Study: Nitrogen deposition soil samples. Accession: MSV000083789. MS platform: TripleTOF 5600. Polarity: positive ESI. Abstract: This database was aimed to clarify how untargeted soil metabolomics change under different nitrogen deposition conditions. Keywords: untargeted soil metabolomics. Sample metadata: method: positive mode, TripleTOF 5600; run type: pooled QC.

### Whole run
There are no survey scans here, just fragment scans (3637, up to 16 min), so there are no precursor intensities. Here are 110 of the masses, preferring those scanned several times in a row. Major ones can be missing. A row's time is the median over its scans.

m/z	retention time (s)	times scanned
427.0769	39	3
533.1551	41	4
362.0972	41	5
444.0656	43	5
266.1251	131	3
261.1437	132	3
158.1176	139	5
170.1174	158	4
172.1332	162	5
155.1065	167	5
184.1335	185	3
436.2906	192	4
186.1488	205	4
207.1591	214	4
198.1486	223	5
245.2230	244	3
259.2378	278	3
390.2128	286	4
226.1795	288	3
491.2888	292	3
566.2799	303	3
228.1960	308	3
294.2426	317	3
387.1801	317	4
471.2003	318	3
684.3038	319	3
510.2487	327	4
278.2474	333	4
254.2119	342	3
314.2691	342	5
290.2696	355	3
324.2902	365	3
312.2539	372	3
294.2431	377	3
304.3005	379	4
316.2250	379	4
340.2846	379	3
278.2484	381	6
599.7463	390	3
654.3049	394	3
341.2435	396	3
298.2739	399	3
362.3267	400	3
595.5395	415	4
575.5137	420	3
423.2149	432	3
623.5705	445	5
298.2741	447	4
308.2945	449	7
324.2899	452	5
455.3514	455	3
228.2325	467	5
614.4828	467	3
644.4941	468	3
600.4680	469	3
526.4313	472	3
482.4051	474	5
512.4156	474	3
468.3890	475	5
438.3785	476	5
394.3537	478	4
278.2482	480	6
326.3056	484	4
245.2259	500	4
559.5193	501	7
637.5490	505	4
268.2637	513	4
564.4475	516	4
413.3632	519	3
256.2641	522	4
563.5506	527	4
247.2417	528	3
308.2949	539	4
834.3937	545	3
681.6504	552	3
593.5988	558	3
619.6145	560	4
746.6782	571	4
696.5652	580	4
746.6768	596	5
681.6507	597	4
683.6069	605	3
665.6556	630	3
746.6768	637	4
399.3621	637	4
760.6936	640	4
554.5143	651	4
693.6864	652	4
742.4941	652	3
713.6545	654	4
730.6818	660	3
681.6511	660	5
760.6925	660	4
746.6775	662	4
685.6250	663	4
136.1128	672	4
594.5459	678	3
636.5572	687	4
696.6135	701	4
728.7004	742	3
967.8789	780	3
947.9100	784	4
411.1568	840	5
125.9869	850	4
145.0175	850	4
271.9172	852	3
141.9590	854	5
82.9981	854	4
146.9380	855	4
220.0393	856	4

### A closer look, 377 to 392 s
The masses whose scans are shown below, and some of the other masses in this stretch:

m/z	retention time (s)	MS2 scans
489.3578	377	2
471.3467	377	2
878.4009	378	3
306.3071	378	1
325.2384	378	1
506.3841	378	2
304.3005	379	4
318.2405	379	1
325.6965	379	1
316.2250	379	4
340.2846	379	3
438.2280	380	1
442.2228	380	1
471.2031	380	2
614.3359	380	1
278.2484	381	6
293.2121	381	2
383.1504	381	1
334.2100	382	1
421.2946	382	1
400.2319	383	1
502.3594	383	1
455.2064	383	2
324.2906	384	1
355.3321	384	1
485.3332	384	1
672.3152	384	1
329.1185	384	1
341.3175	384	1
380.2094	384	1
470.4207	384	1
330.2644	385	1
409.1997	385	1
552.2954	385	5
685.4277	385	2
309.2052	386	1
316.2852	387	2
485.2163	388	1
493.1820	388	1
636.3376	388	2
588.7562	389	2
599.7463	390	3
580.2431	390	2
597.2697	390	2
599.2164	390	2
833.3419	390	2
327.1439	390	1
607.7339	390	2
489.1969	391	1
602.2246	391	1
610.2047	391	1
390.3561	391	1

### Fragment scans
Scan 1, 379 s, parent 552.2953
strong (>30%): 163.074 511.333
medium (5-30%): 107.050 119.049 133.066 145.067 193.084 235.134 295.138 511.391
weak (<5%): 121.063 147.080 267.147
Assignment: Ion formula probably C32H42NO7+. A better scan would help confirm this. Some main peaks are unassigned, so the spectrum may be mixed.

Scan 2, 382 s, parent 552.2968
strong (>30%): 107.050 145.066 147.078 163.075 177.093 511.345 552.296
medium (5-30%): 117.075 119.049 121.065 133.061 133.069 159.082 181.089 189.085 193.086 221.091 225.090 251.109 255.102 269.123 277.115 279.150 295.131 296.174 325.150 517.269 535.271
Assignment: Ion formula probably C32H42NO7+.
Peak assignments:
- 107.050: C7H7O+
- 119.049: C8H7O+
- 121.065: C8H9O+
- 145.066: C10H9O+
- 159.082: C11H11O+
- 163.075: C10H11O2+
- 181.089: C13H11N+•
- 193.086: C11H13O3+
- 225.090: C15H13O2+
- 255.102: C16H15O3+
- 325.150: C16H23NO6+•
- 535.271: C32H39O7+ loss of NH3
- 552.296: C32H42NO7+ precursor

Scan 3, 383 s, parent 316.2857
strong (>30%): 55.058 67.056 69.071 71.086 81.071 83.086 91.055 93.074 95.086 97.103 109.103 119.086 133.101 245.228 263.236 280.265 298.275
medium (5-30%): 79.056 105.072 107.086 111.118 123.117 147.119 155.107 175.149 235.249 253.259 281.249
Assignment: The ion is C18H38NO3+.
Peak assignments:
- 69.071: C5H9+
- 71.086: C5H11+
- 83.086: C6H11+
- 91.055: C7H7+
- 95.086: C7H11+
- 107.086: C8H11+
- 111.118: C8H15+
- 119.086: C9H11+
- 123.117: C9H15+
- 133.101: C10H13+
- 155.107: C9H15O2+
- 245.228: C18H29+
- 263.236: C18H31O+ loss of 2 H2O + NH3
- 280.265: C18H34NO+ loss of 2 H2O
- 281.249: C18H33O2+ loss of H2O + NH3
- 298.275: C18H36NO2+ loss of H2O

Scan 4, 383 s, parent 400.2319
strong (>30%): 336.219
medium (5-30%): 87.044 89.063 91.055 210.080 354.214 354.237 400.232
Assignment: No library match. Formula: undetermined. Small ions: 91.055 C7H7+, 87.044 C4H7O2+.

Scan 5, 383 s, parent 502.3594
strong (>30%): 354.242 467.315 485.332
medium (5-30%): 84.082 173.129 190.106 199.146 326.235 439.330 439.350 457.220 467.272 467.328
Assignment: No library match. Candidate ion formulas, none certain: C27H49N3NaO4+, score 0.28. Neutral losses: NH3 to 485.332.

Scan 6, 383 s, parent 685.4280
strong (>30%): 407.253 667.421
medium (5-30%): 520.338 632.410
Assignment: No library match. Candidate ion formulas, none certain: C35H61N2O11+, score 0.54. The first would be C35H60N2O11 as [M+H]+. Under C35H61N2O11+: peaks explained: 667.421 C35H59N2O10+, 407.253 C22H35N2O5+. Neutral losses: H2O to 667.421.

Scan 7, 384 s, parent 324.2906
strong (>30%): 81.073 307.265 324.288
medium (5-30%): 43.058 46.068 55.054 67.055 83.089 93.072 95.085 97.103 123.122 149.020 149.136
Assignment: The ion is C20H38NO2+.
Peak assignments:
- 55.054: C4H7+
- 67.055: C5H7+
- 95.085: C7H11+
- 307.265: C20H35O2+ loss of NH3
- 324.288: C20H38NO2+ precursor

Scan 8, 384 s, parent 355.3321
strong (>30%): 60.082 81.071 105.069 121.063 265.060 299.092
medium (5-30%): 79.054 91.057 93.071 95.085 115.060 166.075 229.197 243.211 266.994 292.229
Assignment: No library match. Formula: undetermined. Small ions: 93.071 C7H9+, 81.071 C6H9+, 60.082 C3H10N+.

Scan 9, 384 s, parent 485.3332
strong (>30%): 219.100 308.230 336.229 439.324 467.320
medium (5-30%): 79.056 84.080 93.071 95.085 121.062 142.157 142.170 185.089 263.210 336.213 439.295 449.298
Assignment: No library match. Formula: undetermined. Small ions: 93.071 C7H9+, 84.080 C5H10N+.

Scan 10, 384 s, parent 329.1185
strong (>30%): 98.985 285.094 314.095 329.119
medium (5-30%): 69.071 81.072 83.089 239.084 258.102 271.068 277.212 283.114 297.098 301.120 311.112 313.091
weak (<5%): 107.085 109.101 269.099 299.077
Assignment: Ion formula probably C22H17O3+. A better scan would help confirm this.

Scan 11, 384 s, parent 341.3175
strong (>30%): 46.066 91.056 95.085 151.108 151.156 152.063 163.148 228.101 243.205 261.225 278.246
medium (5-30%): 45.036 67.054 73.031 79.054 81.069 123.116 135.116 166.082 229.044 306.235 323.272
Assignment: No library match. Formula: undetermined. Small ions: 95.085 C7H11+, 79.054 C6H7+, 67.054 C5H7+, 46.066 C2H8N+.

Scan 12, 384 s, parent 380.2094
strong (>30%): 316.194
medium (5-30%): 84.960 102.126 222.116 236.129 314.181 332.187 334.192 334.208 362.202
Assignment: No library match. Formula: undetermined. Neutral losses: CH2O2 + H2O to 316.194.

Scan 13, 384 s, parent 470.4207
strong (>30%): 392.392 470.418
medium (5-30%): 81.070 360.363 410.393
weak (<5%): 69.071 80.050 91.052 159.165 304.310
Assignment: C28H56NO4+; most likely C28H55NO4 as [M+H]+. No structure assigned.
Peak assignments:
- 69.071: C5H9+
- 80.050: C5H6N+
- 81.070: C6H9+
- 360.363: C25H46N+
- 392.392: C26H50NO+ loss of C2H6O3
- 470.418: C28H56NO4+ precursor

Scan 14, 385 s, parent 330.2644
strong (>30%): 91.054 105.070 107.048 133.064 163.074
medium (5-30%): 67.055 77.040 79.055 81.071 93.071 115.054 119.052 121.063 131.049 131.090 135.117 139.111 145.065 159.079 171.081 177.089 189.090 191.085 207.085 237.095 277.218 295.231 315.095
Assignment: Ion formula probably C18H36NO4+.
Peak assignments:
- 67.055: C5H7+
- 79.055: C6H7+
- 91.054: C7H7+
- 93.071: C7H9+
- 105.070: C8H9+
- 107.048: C7H7O+
- 115.054: C9H7+
- 131.049: C9H7O+
- 133.064: C9H9O+
- 135.117: C10H15+
- 139.111: C9H15O+
- 145.065: C10H9O+
- 163.074: C10H11O2+
- 277.218: C18H29O2+ loss of 2 H2O + NH3

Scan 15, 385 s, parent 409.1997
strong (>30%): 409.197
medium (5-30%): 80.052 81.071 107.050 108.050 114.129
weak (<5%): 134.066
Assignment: The ion is C23H30NaO5+. This ion alone may not settle the call.

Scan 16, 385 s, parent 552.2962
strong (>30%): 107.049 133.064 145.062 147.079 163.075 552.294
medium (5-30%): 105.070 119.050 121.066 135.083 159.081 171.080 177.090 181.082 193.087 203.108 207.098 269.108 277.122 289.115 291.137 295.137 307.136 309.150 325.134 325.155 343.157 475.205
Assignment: Ion formula probably C32H42NO7+.
Peak assignments:
- 105.070: C8H9+
- 107.049: C7H7O+
- 119.050: C8H7O+
- 121.066: C8H9O+
- 133.064: C9H9O+
- 159.081: C11H11O+
- 163.075: C10H11O2+
- 171.080: C12H11O+
- 177.090: C11H13O2+
- 193.087: C11H13O3+
- 203.108: C13H15O2+
- 277.122: C19H17O2+
- 291.137: C20H19O2+
- 307.136: C20H19O3+
- 309.150: C20H21O3+
- 552.294: C32H42NO7+ precursor

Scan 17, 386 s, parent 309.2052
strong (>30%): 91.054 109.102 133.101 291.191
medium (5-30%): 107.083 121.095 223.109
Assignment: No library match. Formula: undetermined. Small ions: 133.101 C10H13+, 109.102 C8H13+, 91.054 C7H7+. Often a marker: 91.054 (benzyl or tropylium); isomers are possible.

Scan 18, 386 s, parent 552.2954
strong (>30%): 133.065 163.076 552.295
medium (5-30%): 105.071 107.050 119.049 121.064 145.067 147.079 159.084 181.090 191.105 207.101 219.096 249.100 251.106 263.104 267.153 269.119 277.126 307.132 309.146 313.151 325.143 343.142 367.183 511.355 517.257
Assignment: Ion formula probably C32H42NO7+.
Peak assignments:
- 105.071: C8H9+
- 107.050: C7H7O+
- 119.049: C8H7O+
- 121.064: C8H9O+
- 133.065: C9H9O+
- 147.079: C10H11O+
- 163.076: C10H11O2+
- 207.101: C12H15O3+
- 251.106: C17H15O2+
- 269.119: C17H17O3+
- 307.132: C20H19O3+
- 325.143: C20H21O4+
- 517.257: C32H37O6+ loss of H2O + NH3
- 552.295: C32H42NO7+ precursor

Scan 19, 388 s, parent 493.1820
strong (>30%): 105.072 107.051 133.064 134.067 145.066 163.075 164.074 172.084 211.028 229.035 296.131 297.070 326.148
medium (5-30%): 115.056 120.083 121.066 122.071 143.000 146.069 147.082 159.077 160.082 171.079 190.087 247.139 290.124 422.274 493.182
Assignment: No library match. Formula: undetermined. Small ions: 121.066 C8H9O+, 115.056 C9H7+.

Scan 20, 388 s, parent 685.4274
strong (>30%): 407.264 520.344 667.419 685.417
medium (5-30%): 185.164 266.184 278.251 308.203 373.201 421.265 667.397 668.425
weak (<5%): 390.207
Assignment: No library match. Candidate ion formulas, none certain: C35H61N2O11+, score 0.62. The first would be C35H60N2O11 as [M+H]+. Under C35H61N2O11+: peaks explained: 667.419 C35H59N2O10+, 520.344 C33H46NO4+, 407.264 C20H39O8+, 373.201 C22H29O5+, 308.203 C21H26NO+, 185.164 C10H21N2O+. Neutral losses: H2O to 667.419.

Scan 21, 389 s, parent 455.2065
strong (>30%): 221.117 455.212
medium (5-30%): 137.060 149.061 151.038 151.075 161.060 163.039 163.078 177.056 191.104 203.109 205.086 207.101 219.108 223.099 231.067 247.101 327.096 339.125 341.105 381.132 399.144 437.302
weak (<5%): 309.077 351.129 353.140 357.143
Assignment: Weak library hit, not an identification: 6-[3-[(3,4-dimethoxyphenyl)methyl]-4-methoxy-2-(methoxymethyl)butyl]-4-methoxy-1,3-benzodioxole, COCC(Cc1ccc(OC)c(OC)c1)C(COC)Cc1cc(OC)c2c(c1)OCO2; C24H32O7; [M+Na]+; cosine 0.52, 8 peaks. Formula: undetermined. Neutral losses: C4H8 to 399.144.

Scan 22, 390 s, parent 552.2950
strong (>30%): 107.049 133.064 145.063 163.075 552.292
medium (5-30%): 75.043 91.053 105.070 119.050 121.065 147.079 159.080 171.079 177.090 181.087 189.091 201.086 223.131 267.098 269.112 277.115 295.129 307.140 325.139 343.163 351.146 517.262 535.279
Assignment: Ion formula probably C32H42NO7+.
Peak assignments:
- 75.043: C3H7O2+
- 91.053: C7H7+
- 105.070: C8H9+
- 107.049: C7H7O+
- 119.050: C8H7O+
- 121.065: C8H9O+
- 133.064: C9H9O+
- 147.079: C10H11O+
- 159.080: C11H11O+
- 163.075: C10H11O2+
- 177.090: C11H13O2+
- 181.087: C10H13O3+
- 189.091: C12H13O2+
- 223.131: C13H19O3+
- 307.140: C16H21NO5+•
- 343.163: C16H25NO7+•
- 351.146: C18H23O7+
- 517.262: C32H37O6+ loss of H2O + NH3
- 552.292: C32H42NO7+ precursor

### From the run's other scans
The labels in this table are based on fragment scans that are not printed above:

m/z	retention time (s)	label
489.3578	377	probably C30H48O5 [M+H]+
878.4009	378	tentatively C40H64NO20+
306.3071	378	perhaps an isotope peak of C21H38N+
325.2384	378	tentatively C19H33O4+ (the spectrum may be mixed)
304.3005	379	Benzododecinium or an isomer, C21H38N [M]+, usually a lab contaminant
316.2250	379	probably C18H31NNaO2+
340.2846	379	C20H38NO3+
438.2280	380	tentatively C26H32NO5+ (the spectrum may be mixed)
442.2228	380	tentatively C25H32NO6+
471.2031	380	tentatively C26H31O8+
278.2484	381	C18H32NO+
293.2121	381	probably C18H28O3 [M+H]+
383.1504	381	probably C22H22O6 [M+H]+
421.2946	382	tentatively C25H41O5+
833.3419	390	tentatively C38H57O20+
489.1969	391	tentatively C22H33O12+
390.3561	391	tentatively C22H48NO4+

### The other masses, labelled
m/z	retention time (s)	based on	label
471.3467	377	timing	probably [M+H-H2O]+ of the molecule that gives 489.3578 (C30H48O5)
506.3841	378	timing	probably [M+NH4]+ of the molecule that gives 489.3578 (C30H48O5)
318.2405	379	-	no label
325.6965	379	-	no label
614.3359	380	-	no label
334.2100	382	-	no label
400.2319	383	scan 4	no label
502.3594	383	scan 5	no label
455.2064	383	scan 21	no label
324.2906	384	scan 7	C20H38NO2+
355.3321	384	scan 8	no label
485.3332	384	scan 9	no label
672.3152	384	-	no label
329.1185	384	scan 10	tentatively C22H17O3+
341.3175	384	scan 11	no label
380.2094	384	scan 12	no label
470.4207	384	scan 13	probably C28H55NO4 [M+H]+
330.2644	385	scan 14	tentatively C18H36NO4+
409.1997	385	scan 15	probably C23H30NaO5+
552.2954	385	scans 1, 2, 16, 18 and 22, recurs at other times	tentatively C32H42NO7+ (the spectrum may be mixed) (perhaps background, or a peak's tail)
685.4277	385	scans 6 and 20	no label
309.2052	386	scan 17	no label
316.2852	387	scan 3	C18H38NO3+
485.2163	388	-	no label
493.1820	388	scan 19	no label
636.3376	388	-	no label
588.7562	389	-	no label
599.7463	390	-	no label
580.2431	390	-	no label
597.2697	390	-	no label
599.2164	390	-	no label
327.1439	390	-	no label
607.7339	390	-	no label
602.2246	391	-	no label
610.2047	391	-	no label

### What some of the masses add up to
- At 377 s, 3 masses probably come from one molecule, C30H48O5: 489.3578 [M+H]+, 506.3841 [M+NH4]+ and 471.3467 [M+H-H2O]+.